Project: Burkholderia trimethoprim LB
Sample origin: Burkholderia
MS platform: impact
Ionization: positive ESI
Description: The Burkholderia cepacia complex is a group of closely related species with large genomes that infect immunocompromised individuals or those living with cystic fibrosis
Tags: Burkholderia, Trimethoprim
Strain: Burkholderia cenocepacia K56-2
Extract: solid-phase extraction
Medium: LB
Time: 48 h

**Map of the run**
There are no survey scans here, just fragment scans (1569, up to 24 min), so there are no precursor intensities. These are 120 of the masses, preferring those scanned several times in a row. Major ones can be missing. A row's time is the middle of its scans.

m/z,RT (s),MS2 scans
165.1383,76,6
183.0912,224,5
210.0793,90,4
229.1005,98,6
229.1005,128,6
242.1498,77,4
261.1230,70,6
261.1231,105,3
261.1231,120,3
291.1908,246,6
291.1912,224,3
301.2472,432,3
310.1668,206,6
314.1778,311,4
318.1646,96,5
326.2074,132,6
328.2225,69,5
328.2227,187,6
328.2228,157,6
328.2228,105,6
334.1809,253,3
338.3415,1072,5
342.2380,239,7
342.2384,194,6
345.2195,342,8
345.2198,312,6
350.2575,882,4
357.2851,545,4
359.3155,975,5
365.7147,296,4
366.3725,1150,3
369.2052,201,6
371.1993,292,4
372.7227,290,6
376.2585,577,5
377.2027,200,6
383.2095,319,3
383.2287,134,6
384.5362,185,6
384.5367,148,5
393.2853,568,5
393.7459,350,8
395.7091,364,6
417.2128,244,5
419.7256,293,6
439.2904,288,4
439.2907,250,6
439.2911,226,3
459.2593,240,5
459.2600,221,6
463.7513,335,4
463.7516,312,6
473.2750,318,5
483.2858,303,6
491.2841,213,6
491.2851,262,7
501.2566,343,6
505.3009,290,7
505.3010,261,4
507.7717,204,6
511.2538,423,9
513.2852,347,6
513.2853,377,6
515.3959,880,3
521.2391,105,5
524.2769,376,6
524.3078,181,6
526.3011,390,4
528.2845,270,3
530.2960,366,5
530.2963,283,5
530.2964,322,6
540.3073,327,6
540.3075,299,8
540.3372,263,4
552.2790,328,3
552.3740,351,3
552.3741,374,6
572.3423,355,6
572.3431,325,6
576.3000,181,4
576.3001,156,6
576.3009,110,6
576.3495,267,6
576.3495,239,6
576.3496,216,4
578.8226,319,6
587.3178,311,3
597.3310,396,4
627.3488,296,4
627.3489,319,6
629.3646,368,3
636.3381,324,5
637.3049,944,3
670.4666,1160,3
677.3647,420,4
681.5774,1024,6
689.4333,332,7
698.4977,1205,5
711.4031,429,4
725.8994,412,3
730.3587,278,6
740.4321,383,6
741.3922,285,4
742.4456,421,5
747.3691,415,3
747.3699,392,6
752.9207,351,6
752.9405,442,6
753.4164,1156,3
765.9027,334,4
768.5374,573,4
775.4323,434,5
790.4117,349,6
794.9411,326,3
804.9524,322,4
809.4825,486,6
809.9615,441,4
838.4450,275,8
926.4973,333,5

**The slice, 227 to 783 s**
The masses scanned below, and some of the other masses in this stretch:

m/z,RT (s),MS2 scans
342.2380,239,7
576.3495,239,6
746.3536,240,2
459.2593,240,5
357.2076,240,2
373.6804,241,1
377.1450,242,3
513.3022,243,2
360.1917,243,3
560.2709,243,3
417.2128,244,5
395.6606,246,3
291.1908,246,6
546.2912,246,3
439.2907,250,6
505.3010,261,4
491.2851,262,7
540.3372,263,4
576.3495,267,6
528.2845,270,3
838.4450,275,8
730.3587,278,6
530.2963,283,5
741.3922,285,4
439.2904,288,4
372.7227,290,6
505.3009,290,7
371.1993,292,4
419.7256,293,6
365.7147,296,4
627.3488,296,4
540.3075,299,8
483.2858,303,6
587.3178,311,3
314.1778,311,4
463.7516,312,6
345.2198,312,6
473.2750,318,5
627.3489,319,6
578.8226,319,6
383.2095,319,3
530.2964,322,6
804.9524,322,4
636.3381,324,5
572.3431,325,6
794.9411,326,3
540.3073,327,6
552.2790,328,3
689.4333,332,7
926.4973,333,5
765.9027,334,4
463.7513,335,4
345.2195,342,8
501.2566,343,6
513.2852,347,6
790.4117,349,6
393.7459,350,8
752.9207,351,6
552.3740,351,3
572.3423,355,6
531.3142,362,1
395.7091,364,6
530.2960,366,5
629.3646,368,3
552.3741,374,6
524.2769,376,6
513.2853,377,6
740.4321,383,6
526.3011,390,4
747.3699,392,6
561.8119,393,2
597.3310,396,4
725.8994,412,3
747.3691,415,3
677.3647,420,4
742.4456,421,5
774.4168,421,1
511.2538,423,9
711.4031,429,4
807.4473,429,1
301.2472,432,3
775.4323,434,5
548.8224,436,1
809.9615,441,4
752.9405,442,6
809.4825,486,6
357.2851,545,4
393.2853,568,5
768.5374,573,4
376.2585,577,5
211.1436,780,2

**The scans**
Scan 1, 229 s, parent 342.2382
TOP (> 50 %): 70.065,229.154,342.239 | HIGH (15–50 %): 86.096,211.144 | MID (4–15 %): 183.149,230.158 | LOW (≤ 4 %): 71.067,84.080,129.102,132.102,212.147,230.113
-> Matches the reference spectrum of diprotin A. Formula C17H31N3O4, ion [M+H]+, structure CCC(C)C(N)C(=O)N1CCCC1C(=O)NC(C(=O)O)C(C)CC. No standard was run, so an isomer is possible.
Peak assignments:
70.065 = C4H8N+
84.080 = C5H10N+
86.096 = C5H12N+
129.102 = C6H13N2O+
132.102 = C6H14NO2+
211.144 = C11H19N2O2+
342.239 = precursor

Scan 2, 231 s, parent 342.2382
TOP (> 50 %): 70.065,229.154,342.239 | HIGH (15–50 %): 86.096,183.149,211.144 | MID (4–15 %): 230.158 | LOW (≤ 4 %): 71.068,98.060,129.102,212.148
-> Level 2: diprotin A | C17H31N3O4 | [M+H]+ | CCC(C)C(N)C(=O)N1CCCC1C(=O)NC(C(=O)O)C(C)CC A positional isomer or stereoisomer could give the same spectrum.
Peak assignments:
70.065 = C4H8N+
86.096 = C5H12N+
98.060 = C5H8NO+
129.102 = C6H13N2O+
211.144 = C11H19N2O2+
342.239 = precursor

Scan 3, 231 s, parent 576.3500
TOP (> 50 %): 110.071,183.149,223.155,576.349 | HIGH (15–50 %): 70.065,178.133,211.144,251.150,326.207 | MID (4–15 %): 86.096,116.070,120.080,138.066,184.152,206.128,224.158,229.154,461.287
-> Ion C28H46N7O6+, likely [M+H]+ of C28H45N7O6; structure open. Confidence 0.98. Class: Polypeptides.
Peak assignments:
70.065 = C4H8N+
86.096 = C5H12N+
110.071 = C5H8N3+
116.070 = C5H10NO2+
138.066 = C6H8N3O+
178.133 = C10H16N3+
206.128 = C11H16N3O+
211.144 = C11H19N2O2+
223.155 = C11H19N4O+
251.150 = C12H19N4O2+
576.349 = precursor

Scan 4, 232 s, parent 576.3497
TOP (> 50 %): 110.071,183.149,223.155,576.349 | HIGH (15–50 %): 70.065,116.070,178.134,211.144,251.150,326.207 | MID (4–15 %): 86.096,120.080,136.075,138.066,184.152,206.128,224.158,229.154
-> Ion C28H46N7O6+, likely [M+H]+ of C28H45N7O6; structure open. Confidence 0.98.
Peak assignments:
70.065 = C4H8N+
86.096 = C5H12N+
110.071 = C5H8N3+
116.070 = C5H10NO2+
136.075 = C8H10NO+
138.066 = C6H8N3O+
178.134 = C10H16N3+
206.128 = C11H16N3O+
211.144 = C11H19N2O2+
223.155 = C11H19N4O+
251.150 = C12H19N4O2+
576.349 = precursor

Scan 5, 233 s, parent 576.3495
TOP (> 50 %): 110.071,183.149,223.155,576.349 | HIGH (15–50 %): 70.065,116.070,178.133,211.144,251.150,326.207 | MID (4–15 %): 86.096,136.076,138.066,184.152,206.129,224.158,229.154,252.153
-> Ion C28H46N7O6+, likely [M+H]+ of C28H45N7O6; structure open. Confidence 0.98.
Peak assignments:
70.065 = C4H8N+
86.096 = C5H12N+
110.071 = C5H8N3+
116.070 = C5H10NO2+
136.076 = C8H10NO+
138.066 = C6H8N3O+
178.133 = C10H16N3+
206.129 = C11H16N3O+
211.144 = C11H19N2O2+
223.155 = C11H19N4O+
251.150 = C12H19N4O2+
576.349 = precursor

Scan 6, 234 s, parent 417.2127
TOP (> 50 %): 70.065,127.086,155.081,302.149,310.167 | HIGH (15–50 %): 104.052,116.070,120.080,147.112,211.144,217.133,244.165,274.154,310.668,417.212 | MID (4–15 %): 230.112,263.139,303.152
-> Ion C21H29N4O5+, likely [M+H]+ of C21H28N4O5; structure open. Confidence 0.99.
Possible structures for C21H28N4O5 [M+H]+ (probability):
NCC(=O)N1CCCC1C(=O)NC(Cc1ccccc1)C(=O)N1CCCC1C(=O)O (in silico): 17%
none of these: 83%
Peak assignments:
70.065 = C4H8N+
116.070 = C5H10NO2+
127.086 = C6H11N2O+
147.112 = C6H15N2O2+
155.081 = C7H11N2O2+
211.144 = C11H19N2O2+
217.133 = C13H17N2O+
230.112 = C9H16N3O4+
244.165 = C11H22N3O3+
263.139 = C14H19N2O3+
274.154 = C15H20N3O2+
302.149 = C16H20N3O3+
310.167 = C19H22N2O2+•
417.212 = precursor

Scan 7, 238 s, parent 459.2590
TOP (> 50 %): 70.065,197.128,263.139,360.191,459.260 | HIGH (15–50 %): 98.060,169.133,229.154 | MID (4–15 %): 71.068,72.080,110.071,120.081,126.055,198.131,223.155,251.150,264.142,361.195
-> Ion C24H35N4O5+, likely [M+H]+ of C24H34N4O5; structure open. Confidence 0.99.
Possible structures for C24H34N4O5 [M+H]+ (probability):
CC(C)C(N)C(=O)N1CCCC1C(=O)N1CCCC1C(=O)NC(Cc1ccccc1)C(=O)O (in silico): 22%
none of these: 78%
Peak assignments:
70.065 = C4H8N+
72.080 = C4H10N+
98.060 = C5H8NO+
110.071 = C5H8N3+
126.055 = C6H8NO2+
169.133 = C9H17N2O+
197.128 = C10H17N2O2+
223.155 = C11H19N4O+
251.150 = C12H19N4O2+
263.139 = C14H19N2O3+
360.191 = C19H26N3O4+ loss of C5H9NO
459.260 = precursor

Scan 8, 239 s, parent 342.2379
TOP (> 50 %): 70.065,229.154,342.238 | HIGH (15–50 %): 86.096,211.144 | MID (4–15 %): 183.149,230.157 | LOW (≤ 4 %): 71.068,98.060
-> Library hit: diprotin A; C17H31N3O4; [M+H]+; CCC(C)C(N)C(=O)N1CCCC1C(=O)NC(C(=O)O)C(C)CC. Stereochemistry is not determined.
Peak assignments:
70.065 = C4H8N+
86.096 = C5H12N+
98.060 = C5H8NO+
211.144 = C11H19N2O2+
342.238 = precursor

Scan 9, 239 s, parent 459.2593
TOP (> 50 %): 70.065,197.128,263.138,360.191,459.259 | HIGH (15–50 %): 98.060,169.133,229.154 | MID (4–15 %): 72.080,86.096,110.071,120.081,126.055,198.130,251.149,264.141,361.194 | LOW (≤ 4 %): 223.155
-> Ion C24H35N4O5+, likely [M+H]+ of C24H34N4O5; structure open. Confidence 0.99.
Possible structures for C24H34N4O5 [M+H]+ (probability):
CC(C)C(N)C(=O)N1CCCC1C(=O)N1CCCC1C(=O)NC(Cc1ccccc1)C(=O)O (in silico): 22%
none of these: 78%
Peak assignments:
70.065 = C4H8N+
72.080 = C4H10N+
86.096 = C5H12N+
98.060 = C5H8NO+
110.071 = C5H8N3+
126.055 = C6H8NO2+
169.133 = C9H17N2O+
197.128 = C10H17N2O2+
223.155 = C11H19N4O+
251.149 = C12H19N4O2+
263.138 = C14H19N2O3+
360.191 = C19H26N3O4+ loss of C5H9NO
459.259 = precursor

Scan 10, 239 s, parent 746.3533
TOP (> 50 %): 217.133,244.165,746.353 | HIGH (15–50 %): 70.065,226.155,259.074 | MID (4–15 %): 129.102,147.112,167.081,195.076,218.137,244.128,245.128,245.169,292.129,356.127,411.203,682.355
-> Ion C35H52N7O9S+, likely [M+H]+ of C35H51N7O9S; structure open. Confidence 0.88.
Possible structures for C35H51N7O9S [M+H]+ (probability):
CS(=O)CCC(NC(=O)C1CCC(=O)N1)C(=O)N1CCCC1C(=O)NC(Cc1ccccc1)C(=O)N1CCCC1C(=O)NC(CCCCN)C(=O)O (in silico): 20%
none of these: 80%
Peak assignments:
70.065 = C4H8N+
129.102 = C6H13N2O+
147.112 = C6H15N2O2+
167.081 = C8H11N2O2+
195.076 = C9H11N2O3+
217.133 = C13H17N2O+
226.155 = C11H20N3O2+
244.128 = C10H18N3O4+
244.165 = C11H22N3O3+
245.128 = C14H17N2O2+
746.353 = precursor

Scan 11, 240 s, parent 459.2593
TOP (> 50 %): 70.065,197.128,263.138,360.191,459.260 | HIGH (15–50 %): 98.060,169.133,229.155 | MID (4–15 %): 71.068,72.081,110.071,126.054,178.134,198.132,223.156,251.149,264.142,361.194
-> Ion C24H35N4O5+, likely [M+H]+ of C24H34N4O5; structure open. Confidence 0.99.
Possible structures for C24H34N4O5 [M+H]+ (probability):
CC(C)C(N)C(=O)N1CCCC1C(=O)N1CCCC1C(=O)NC(Cc1ccccc1)C(=O)O (in silico): 22%
none of these: 78%
Peak assignments:
70.065 = C4H8N+
72.081 = C4H10N+
98.060 = C5H8NO+
110.071 = C5H8N3+
126.054 = C6H8NO2+
169.133 = C9H17N2O+
178.134 = C10H16N3+
197.128 = C10H17N2O2+
251.149 = C12H19N4O2+
263.138 = C14H19N2O3+
360.191 = C19H26N3O4+ loss of C5H9NO
459.260 = precursor

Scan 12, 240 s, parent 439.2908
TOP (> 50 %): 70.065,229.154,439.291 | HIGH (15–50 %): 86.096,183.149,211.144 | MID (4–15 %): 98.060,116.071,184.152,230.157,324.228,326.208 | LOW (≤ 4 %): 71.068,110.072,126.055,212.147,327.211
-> Ion C22H39N4O5+, likely [M+H]+ of C22H38N4O5; structure open. Confidence 0.98. Class: Polypeptides.
Possible structures for C22H38N4O5 [M+H]+ (probability):
CC(C)CC(N)C(=O)N1CCCC1C(=O)N1CCCC1C(=O)NC(CC(C)C)C(=O)O: 4%
CCC(C)C(NC(=O)C1CCCN1C(=O)C1CCCN1C(=O)C(N)CC(C)C)C(=O)O (in silico): 4%
CCC(C)C(N)C(=O)N1CCCC1C(=O)N1CCCC1C(=O)NC(C(=O)O)C(C)CC (in silico): 3%
CCC(C)C(N)C(=O)N1CCCC1C(=O)N1CCCC1C(=O)NC(CC(C)C)C(=O)O (in silico): 3%
none of these: 86%
Peak assignments:
70.065 = C4H8N+
86.096 = C5H12N+
98.060 = C5H8NO+
116.071 = C5H10NO2+
211.144 = C11H19N2O2+
324.228 = C17H30N3O3+
326.208 = C16H28N3O4+
439.291 = precursor

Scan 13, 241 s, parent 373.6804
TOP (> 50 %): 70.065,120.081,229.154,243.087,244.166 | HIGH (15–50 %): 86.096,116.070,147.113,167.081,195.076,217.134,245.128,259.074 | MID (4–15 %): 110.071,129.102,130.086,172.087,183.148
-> Fragments with one fitting formula: 167.081 C8H11N2O2+, 130.086 C6H12NO2+, 129.102 C6H13N2O+, 116.070 C5H10NO2+, 110.071 C5H8N3+, 86.096 C5H12N+, 70.065 C4H8N+.

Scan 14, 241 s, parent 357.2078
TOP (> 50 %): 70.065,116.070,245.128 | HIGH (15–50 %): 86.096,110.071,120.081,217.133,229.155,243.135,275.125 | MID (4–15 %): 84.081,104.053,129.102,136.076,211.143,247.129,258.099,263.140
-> Fragments with one fitting formula: 136.076 C8H10NO+, 116.070 C5H10NO2+, 110.071 C5H8N3+, 86.096 C5H12N+, 84.081 C5H10N+, 70.065 C4H8N+.

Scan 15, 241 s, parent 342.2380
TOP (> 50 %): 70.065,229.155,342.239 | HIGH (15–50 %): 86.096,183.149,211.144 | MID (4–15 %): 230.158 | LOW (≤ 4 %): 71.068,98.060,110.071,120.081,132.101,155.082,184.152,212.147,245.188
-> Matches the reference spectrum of diprotin A. Formula C17H31N3O4, ion [M+H]+, structure CCC(C)C(N)C(=O)N1CCCC1C(=O)NC(C(=O)O)C(C)CC. Regioisomers cannot be ruled out by MS2.
Peak assignments:
70.065 = C4H8N+
86.096 = C5H12N+
98.060 = C5H8NO+
132.101 = C6H14NO2+
211.144 = C11H19N2O2+
342.239 = precursor

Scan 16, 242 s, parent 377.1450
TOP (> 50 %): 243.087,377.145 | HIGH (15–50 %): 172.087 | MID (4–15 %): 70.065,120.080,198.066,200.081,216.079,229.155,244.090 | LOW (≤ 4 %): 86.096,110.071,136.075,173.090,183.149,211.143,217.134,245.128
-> Tentative: Riboflavin (C17H20N4O6, [M+H]+), O=c1nc2n(CC(O)C(O)C(O)CO)c3cc(C)c(C)cc3nc-2c(=O)[nH]1, or a close isomer.
Peak assignments:
172.087 = C10H10N3+
198.066 = C11H8N3O+
200.081 = C11H10N3O+
243.087 = C12H11N4O2+
377.145 = precursor

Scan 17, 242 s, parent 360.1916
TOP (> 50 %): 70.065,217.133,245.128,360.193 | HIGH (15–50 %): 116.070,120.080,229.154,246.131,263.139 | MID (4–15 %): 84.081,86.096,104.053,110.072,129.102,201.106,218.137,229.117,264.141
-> Ion formula C19H26N3O4+; adduct and structure open. May be an in-source fragment. Confidence 0.93.
Peak assignments:
70.065 = C4H8N+
84.081 = C5H10N+
86.096 = C5H12N+
110.072 = C5H8N3+
116.070 = C5H10NO2+
129.102 = C6H13N2O+
217.133 = C13H17N2O+
229.117 = C10H17N2O4+
245.128 = C14H17N2O2+
263.139 = C14H19N2O3+ loss of C5H7NO
360.193 = precursor

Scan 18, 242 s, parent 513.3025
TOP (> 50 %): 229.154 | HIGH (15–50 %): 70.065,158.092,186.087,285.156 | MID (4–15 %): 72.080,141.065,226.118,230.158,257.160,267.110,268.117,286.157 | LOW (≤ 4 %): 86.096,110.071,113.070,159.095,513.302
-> Ion C23H41N6O7+, likely [M+H]+ of C23H40N6O7; structure open. Confidence 0.94.
Possible structures for C23H40N6O7 [M+H]+ (probability):
CCC(C)C(NC(=O)C1CCCN1C(=O)C(NC(=O)C(C)NC(=O)C(N)CC(N)=O)C(C)C)C(=O)O (in silico): 10%
CC(C)CC(NC(=O)C1CCCN1C(=O)C(NC(=O)C(C)NC(=O)C(N)CC(N)=O)C(C)C)C(=O)O (in silico): 4%
none of these: 86%
Peak assignments:
70.065 = C4H8N+
72.080 = C4H10N+
141.065 = C6H9N2O2+
158.092 = C6H12N3O2+
186.087 = C7H12N3O3+
226.118 = C10H16N3O3+
257.160 = C11H21N4O3+
285.156 = C12H21N4O4+
513.302 = precursor

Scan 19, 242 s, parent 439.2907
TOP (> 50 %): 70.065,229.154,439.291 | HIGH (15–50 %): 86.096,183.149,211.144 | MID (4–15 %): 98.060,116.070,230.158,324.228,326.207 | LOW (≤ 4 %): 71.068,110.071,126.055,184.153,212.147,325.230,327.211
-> Ion C22H39N4O5+, likely [M+H]+ of C22H38N4O5; structure open. Confidence 0.98. Class: Polypeptides.
Possible structures for C22H38N4O5 [M+H]+ (probability):
CC(C)CC(N)C(=O)N1CCCC1C(=O)N1CCCC1C(=O)NC(CC(C)C)C(=O)O: 4%
CCC(C)C(NC(=O)C1CCCN1C(=O)C1CCCN1C(=O)C(N)CC(C)C)C(=O)O (in silico): 4%
CCC(C)C(N)C(=O)N1CCCC1C(=O)N1CCCC1C(=O)NC(C(=O)O)C(C)CC (in silico): 3%
CCC(C)C(N)C(=O)N1CCCC1C(=O)N1CCCC1C(=O)NC(CC(C)C)C(=O)O (in silico): 3%
none of these: 86%
Peak assignments:
70.065 = C4H8N+
86.096 = C5H12N+
98.060 = C5H8NO+
116.070 = C5H10NO2+
211.144 = C11H19N2O2+
324.228 = C17H30N3O3+
326.207 = C16H28N3O4+
439.291 = precursor

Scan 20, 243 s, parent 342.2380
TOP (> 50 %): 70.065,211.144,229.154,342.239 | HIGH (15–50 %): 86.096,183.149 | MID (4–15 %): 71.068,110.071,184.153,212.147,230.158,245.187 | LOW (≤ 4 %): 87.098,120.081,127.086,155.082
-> [M+H]+ of diprotin A (C17H31N3O4); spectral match. CCC(C)C(N)C(=O)N1CCCC1C(=O)NC(C(=O)O)C(C)CC No standard was run, so an isomer is possible.
Peak assignments:
70.065 = C4H8N+
86.096 = C5H12N+
211.144 = C11H19N2O2+
342.239 = precursor

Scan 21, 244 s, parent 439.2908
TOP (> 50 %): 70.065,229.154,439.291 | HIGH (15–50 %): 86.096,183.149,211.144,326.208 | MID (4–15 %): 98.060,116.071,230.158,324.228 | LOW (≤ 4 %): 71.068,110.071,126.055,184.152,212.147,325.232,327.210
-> Ion C22H39N4O5+, likely [M+H]+ of C22H38N4O5; structure open. Confidence 0.98. Class: Polypeptides.
Possible structures for C22H38N4O5 [M+H]+ (probability):
CC(C)CC(N)C(=O)N1CCCC1C(=O)N1CCCC1C(=O)NC(CC(C)C)C(=O)O: 4%
CCC(C)C(NC(=O)C1CCCN1C(=O)C1CCCN1C(=O)C(N)CC(C)C)C(=O)O (in silico): 4%
CCC(C)C(N)C(=O)N1CCCC1C(=O)N1CCCC1C(=O)NC(C(=O)O)C(C)CC (in silico): 3%
CCC(C)C(N)C(=O)N1CCCC1C(=O)N1CCCC1C(=O)NC(CC(C)C)C(=O)O (in silico): 3%
none of these: 86%
Peak assignments:
70.065 = C4H8N+
86.096 = C5H12N+
98.060 = C5H8NO+
116.071 = C5H10NO2+
211.144 = C11H19N2O2+
324.228 = C17H30N3O3+
326.208 = C16H28N3O4+
439.291 = precursor

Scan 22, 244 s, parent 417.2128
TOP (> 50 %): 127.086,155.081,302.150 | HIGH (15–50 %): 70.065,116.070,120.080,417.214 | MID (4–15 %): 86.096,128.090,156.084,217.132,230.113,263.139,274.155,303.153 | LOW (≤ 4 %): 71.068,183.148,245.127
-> Ion C21H29N4O5+, likely [M+H]+ of C21H28N4O5; structure open. Confidence 0.99. Class: Polypeptides.
Possible structures for C21H28N4O5 [M+H]+ (probability):
NCC(=O)N1CCCC1C(=O)NC(Cc1ccccc1)C(=O)N1CCCC1C(=O)O (in silico): 21%
none of these: 79%
Peak assignments:
70.065 = C4H8N+
86.096 = C5H12N+
116.070 = C5H10NO2+
127.086 = C6H11N2O+
155.081 = C7H11N2O2+
217.132 = C13H17N2O+
230.113 = C9H16N3O4+
263.139 = C14H19N2O3+
274.155 = C15H20N3O2+
302.150 = C16H20N3O3+
417.214 = precursor

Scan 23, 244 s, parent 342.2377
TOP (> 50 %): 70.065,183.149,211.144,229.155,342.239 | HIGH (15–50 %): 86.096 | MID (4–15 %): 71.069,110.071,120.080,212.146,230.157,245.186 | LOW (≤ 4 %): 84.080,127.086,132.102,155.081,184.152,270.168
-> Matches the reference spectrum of diprotin A. Formula C17H31N3O4, ion [M+H]+, structure CCC(C)C(N)C(=O)N1CCCC1C(=O)NC(C(=O)O)C(C)CC. A positional isomer or stereoisomer could give the same spectrum.
Peak assignments:
70.065 = C4H8N+
84.080 = C5H10N+
86.096 = C5H12N+
132.102 = C6H14NO2+
211.144 = C11H19N2O2+
342.239 = precursor

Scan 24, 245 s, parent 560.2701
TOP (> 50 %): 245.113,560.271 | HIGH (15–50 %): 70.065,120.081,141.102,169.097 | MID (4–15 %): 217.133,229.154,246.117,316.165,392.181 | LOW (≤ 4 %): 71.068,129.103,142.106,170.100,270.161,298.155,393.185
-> [M+H]+ of C27H37N5O8; probably CC(N)C(=O)N1CCCC1C(=O)NC(Cc1ccccc1)C(=O)N1CCCC1C(=O)NC(CCC(=O)O)C(=O)O or a near isomer. Confidence 0.76.
Peak assignments:
70.065 = C4H8N+
141.102 = C7H13N2O+
169.097 = C8H13N2O2+
217.133 = C13H17N2O+
245.113 = C10H17N2O5+
298.155 = C17H20N3O2+
316.165 = C17H22N3O3+
392.181 = C19H26N3O6+
560.271 = precursor

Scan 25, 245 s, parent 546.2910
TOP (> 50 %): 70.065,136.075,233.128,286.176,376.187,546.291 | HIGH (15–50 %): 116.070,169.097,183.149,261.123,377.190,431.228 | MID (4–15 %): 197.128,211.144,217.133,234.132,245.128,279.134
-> Ion C27H40N5O7+, likely [M+H]+ of C27H39N5O7; structure open. Confidence 0.98.
Peak assignments:
70.065 = C4H8N+
116.070 = C5H10NO2+
136.075 = C8H10NO+
169.097 = C8H13N2O2+
197.128 = C10H17N2O2+
211.144 = C11H19N2O2+
217.133 = C13H17N2O+
233.128 = C13H17N2O2+
245.128 = C14H17N2O2+
261.123 = C14H17N2O3+
279.134 = C14H19N2O4+
286.176 = C13H24N3O4+
376.187 = C19H26N3O5+
431.228 = C22H31N4O5+
546.291 = precursor

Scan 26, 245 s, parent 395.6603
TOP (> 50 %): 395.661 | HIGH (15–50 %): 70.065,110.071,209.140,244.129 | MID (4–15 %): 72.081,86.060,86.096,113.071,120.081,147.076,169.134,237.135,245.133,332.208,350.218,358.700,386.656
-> Fragments with one fitting formula: 169.134 C9H17N2O+, 147.076 C5H11N2O3+, 113.071 C5H9N2O+, 110.071 C5H8N3+, 86.096 C5H12N+, 86.060 C4H8NO+, 72.081 C4H10N+, 70.065 C4H8N+.

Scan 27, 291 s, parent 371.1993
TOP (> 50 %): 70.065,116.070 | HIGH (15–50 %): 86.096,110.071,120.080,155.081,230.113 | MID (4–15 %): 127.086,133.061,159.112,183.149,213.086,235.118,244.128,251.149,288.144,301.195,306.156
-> Fragments with one fitting formula: 116.070 C5H10NO2+, 110.071 C5H8N3+, 86.096 C5H12N+, 70.065 C4H8N+. Ranked ion formulas (unconfirmed): C18H31N2O4S+ 0.21.

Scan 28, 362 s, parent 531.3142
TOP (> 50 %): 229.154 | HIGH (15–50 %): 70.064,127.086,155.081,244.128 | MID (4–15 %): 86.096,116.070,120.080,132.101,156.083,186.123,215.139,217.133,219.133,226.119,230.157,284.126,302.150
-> Fragments with one fitting formula: 127.086 C6H11N2O+, 116.070 C5H10NO2+, 86.096 C5H12N+, 70.064 C4H8N+.

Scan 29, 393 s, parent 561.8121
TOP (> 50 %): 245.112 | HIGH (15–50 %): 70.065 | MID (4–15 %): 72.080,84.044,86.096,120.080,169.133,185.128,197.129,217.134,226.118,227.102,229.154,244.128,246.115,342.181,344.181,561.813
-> Fragments with one fitting formula: 169.133 C9H17N2O+, 86.096 C5H12N+, 84.044 C4H6NO+, 70.065 C4H8N+.

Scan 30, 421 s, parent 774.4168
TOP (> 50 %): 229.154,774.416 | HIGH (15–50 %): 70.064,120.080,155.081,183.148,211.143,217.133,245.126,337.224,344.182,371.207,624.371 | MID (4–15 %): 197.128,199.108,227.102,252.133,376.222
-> Fragments with one fitting formula: 70.064 C4H8N+.

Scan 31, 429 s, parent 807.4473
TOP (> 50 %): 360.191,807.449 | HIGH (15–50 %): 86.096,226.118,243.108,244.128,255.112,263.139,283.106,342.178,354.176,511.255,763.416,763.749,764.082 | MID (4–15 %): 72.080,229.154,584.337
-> Fragments with one fitting formula: 86.096 C5H12N+, 72.080 C4H10N+.

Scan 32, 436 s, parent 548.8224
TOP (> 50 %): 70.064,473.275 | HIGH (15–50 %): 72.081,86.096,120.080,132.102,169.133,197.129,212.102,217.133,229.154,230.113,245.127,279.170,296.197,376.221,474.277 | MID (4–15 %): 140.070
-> Fragments with one fitting formula: 169.133 C9H17N2O+, 132.102 C6H14NO2+, 86.096 C5H12N+, 72.081 C4H10N+, 70.064 C4H8N+.

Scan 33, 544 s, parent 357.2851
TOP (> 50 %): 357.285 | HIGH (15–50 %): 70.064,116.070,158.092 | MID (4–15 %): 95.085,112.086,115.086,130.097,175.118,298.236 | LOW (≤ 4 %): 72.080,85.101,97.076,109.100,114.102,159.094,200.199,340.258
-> Neutral formula C18H36N4O3 ([M+H]+); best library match Arg-C12:0, SMILES CCCCCCCCCCCC(=O)NC(CCCNC(=N)N)C(=O)O. Chain isomers are possible.
Peak assignments:
70.064 = C4H8N+
72.080 = C4H10N+
85.101 = C6H13+
95.085 = C7H11+
97.076 = C5H9N2+
109.100 = C8H13+
112.086 = C5H10N3+
114.102 = C5H12N3+
115.086 = C5H11N2O+
116.070 = C5H10NO2+
130.097 = C5H12N3O+
158.092 = C6H12N3O2+
175.118 = C6H15N4O2+
298.236 = C17H32NO3+ loss of CH5N3
340.258 = C18H34N3O3+ loss of NH3
357.285 = precursor

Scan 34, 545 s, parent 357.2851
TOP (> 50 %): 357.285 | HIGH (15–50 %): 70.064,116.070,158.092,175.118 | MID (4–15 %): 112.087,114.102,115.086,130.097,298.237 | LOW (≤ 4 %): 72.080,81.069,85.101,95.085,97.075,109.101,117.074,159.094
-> C18H36N4O3, seen as [M+H]+. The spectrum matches Arg-C12:0, CCCCCCCCCCCC(=O)NC(CCCNC(=N)N)C(=O)O (MSI level 2). Chain isomers are possible.
Peak assignments:
70.064 = C4H8N+
72.080 = C4H10N+
81.069 = C6H9+
85.101 = C6H13+
95.085 = C7H11+
97.075 = C5H9N2+
109.101 = C8H13+
112.087 = C5H10N3+
114.102 = C5H12N3+
115.086 = C5H11N2O+
116.070 = C5H10NO2+
130.097 = C5H12N3O+
158.092 = C6H12N3O2+
175.118 = C6H15N4O2+
298.237 = C17H32NO3+ loss of CH5N3
357.285 = precursor

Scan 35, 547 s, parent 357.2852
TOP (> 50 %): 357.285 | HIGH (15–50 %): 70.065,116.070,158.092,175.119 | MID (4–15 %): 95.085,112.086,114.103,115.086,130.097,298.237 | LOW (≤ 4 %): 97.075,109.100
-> Level 3: C18H36N4O3 | [M+H]+ | Arg-C12:0 or isomer | C(=N)(N)NCCCC(NC(=O)CCCCCCCCCCC)C(=O)O Branching and double-bond position are not determined by this spectrum.
Peak assignments:
70.065 = C4H8N+
95.085 = C7H11+
97.075 = C5H9N2+
109.100 = C8H13+
112.086 = C5H10N3+
114.103 = C5H12N3+
115.086 = C5H11N2O+
116.070 = C5H10NO2+
130.097 = C5H12N3O+
158.092 = C6H12N3O2+
175.119 = C6H15N4O2+
298.237 = C17H32NO3+ loss of CH5N3
357.285 = precursor

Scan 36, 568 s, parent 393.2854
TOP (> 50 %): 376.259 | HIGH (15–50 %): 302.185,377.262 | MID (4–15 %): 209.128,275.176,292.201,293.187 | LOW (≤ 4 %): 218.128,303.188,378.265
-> Ion formula C21H37N4O3+; adduct and structure open. Confidence 0.97.
Peak assignments:
209.128 = C11H17N2O2+
275.176 = C16H23N2O2+
292.201 = C16H26N3O2+
293.187 = C16H25N2O3+
302.185 = C19H26O3+•
376.259 = C21H34N3O3+ loss of NH3

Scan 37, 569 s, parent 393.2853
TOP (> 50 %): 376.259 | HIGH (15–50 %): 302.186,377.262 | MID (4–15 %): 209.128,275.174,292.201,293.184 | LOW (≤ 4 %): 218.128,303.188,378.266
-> Ion formula C21H37N4O3+; adduct and structure open. Confidence 0.97.
Peak assignments:
209.128 = C11H17N2O2+
275.174 = C16H23N2O2+
292.201 = C16H26N3O2+
293.184 = C16H25N2O3+
302.186 = C19H26O3+•
376.259 = C21H34N3O3+ loss of NH3

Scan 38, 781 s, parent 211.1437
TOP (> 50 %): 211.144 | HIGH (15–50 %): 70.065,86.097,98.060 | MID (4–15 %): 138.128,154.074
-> Level 3: C11H18N2O2 | [M+H]+ | Cyclo(proline-leucine) or isomer | CC(C)CC1NC(=O)C2CCCN2C1=O.
Peak assignments:
70.065 = C4H8N+
86.097 = C5H12N+
98.060 = C5H8NO+
138.128 = C9H16N+ loss of C2H3NO2
154.074 = C7H10N2O2+•
211.144 = precursor

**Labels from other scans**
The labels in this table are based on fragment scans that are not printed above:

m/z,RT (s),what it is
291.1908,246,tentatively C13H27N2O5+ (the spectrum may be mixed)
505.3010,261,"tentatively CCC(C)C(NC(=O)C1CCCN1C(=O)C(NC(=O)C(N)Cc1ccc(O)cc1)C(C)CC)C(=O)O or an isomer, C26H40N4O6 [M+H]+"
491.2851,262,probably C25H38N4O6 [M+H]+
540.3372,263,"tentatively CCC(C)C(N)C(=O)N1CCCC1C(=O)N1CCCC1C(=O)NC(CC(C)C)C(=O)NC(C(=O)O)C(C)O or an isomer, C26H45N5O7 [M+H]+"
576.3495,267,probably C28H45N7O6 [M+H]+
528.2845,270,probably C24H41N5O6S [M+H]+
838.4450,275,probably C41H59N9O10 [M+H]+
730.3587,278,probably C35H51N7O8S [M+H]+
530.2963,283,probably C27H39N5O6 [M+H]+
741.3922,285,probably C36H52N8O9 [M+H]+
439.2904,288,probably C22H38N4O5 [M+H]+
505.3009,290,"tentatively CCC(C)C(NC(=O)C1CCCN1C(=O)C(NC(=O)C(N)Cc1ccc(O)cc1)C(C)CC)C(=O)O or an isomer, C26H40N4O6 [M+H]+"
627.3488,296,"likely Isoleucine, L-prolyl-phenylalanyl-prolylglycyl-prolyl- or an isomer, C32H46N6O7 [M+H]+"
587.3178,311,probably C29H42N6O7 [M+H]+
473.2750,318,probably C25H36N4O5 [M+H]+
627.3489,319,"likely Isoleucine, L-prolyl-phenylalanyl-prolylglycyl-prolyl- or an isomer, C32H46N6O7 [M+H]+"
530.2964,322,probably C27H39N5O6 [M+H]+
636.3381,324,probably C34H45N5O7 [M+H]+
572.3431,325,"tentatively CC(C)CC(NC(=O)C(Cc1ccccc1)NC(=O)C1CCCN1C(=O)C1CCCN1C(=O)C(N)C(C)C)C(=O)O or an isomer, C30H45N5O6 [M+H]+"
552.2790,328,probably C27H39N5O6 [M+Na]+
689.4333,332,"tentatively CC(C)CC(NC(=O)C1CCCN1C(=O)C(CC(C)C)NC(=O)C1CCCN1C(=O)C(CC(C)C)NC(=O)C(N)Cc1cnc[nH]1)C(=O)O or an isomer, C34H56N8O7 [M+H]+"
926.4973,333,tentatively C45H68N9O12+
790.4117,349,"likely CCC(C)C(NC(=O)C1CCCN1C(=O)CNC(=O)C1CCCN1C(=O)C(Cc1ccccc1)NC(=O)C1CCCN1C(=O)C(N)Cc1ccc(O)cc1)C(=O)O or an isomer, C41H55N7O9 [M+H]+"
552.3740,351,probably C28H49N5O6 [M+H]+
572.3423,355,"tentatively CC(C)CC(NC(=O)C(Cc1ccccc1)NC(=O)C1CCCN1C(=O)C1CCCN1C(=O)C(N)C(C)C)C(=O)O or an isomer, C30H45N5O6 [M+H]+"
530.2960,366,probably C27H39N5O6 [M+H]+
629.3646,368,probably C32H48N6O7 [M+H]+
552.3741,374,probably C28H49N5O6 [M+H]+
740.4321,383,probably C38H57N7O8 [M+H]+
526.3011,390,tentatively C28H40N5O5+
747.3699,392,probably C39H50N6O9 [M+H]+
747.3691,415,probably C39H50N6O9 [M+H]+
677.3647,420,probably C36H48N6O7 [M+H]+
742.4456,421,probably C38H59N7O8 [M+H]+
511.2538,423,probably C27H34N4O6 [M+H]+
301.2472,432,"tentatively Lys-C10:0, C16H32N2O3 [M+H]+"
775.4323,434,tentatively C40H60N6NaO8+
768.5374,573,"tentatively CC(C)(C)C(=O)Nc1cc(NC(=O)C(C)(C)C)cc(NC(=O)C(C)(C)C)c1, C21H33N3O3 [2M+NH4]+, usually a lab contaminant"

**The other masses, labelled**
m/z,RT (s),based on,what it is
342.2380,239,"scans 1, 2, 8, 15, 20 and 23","putatively diprotin A or an isomer, C17H31N3O4 [M+H]+"
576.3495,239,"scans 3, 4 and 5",probably C28H45N7O6 [M+H]+
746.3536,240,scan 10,probably C35H51N7O9S [M+H]+
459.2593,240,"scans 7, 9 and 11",probably C24H34N4O5 [M+H]+
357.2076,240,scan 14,unknown
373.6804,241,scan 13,unknown
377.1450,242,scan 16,"tentatively Riboflavin or an isomer, C17H20N4O6 [M+H]+"
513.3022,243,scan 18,probably C23H40N6O7 [M+H]+
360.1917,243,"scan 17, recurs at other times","probably C19H26N3O4+ (perhaps background, or a peak's tail)"
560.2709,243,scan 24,"likely CC(N)C(=O)N1CCCC1C(=O)NC(Cc1ccccc1)C(=O)N1CCCC1C(=O)NC(CCC(=O)O)C(=O)O or an isomer, C27H37N5O8 [M+H]+"
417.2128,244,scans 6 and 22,probably C21H28N4O5 [M+H]+
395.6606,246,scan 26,unknown
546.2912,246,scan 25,probably C27H39N5O7 [M+H]+
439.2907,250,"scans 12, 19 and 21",probably C22H38N4O5 [M+H]+
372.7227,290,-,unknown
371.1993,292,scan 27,unknown
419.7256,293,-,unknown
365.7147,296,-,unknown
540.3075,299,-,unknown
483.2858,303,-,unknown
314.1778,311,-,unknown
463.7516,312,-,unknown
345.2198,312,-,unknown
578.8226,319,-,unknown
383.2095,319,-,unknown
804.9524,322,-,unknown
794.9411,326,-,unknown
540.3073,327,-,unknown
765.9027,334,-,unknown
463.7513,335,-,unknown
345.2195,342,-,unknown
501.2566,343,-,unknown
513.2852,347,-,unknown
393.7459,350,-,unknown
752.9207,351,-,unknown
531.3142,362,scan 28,unknown
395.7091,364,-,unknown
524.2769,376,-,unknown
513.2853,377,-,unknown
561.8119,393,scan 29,unknown
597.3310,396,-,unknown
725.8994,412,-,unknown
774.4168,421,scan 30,unknown
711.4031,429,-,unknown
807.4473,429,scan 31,unknown
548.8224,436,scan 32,unknown
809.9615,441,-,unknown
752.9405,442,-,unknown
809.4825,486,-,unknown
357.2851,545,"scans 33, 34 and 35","putatively Arg-C12:0 or an isomer, C18H36N4O3 [M+H]+"
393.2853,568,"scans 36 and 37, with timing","probably [M+NH4]+ of the molecule that gives 768.5374 (C21H33N3O3), usually a lab contaminant"
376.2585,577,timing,"probably [M+H]+ of the molecule that gives 768.5374 (C21H33N3O3), usually a lab contaminant"
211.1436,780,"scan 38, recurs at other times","tentatively Cyclo(proline-leucine) or an isomer, C11H18N2O2 [M+H]+ (perhaps background, or a peak's tail)"

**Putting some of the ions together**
- At 573 s, 3 masses probably come from one molecule, tentatively CC(C)(C)C(=O)Nc1cc(NC(=O)C(C)(C)C)cc(NC(=O)C(C)(C)C)c1 (C21H33N3O3), usually a lab contaminant: 768.5374 [2M+NH4]+, 376.2585 [M+H]+ and 393.2853 [M+NH4]+.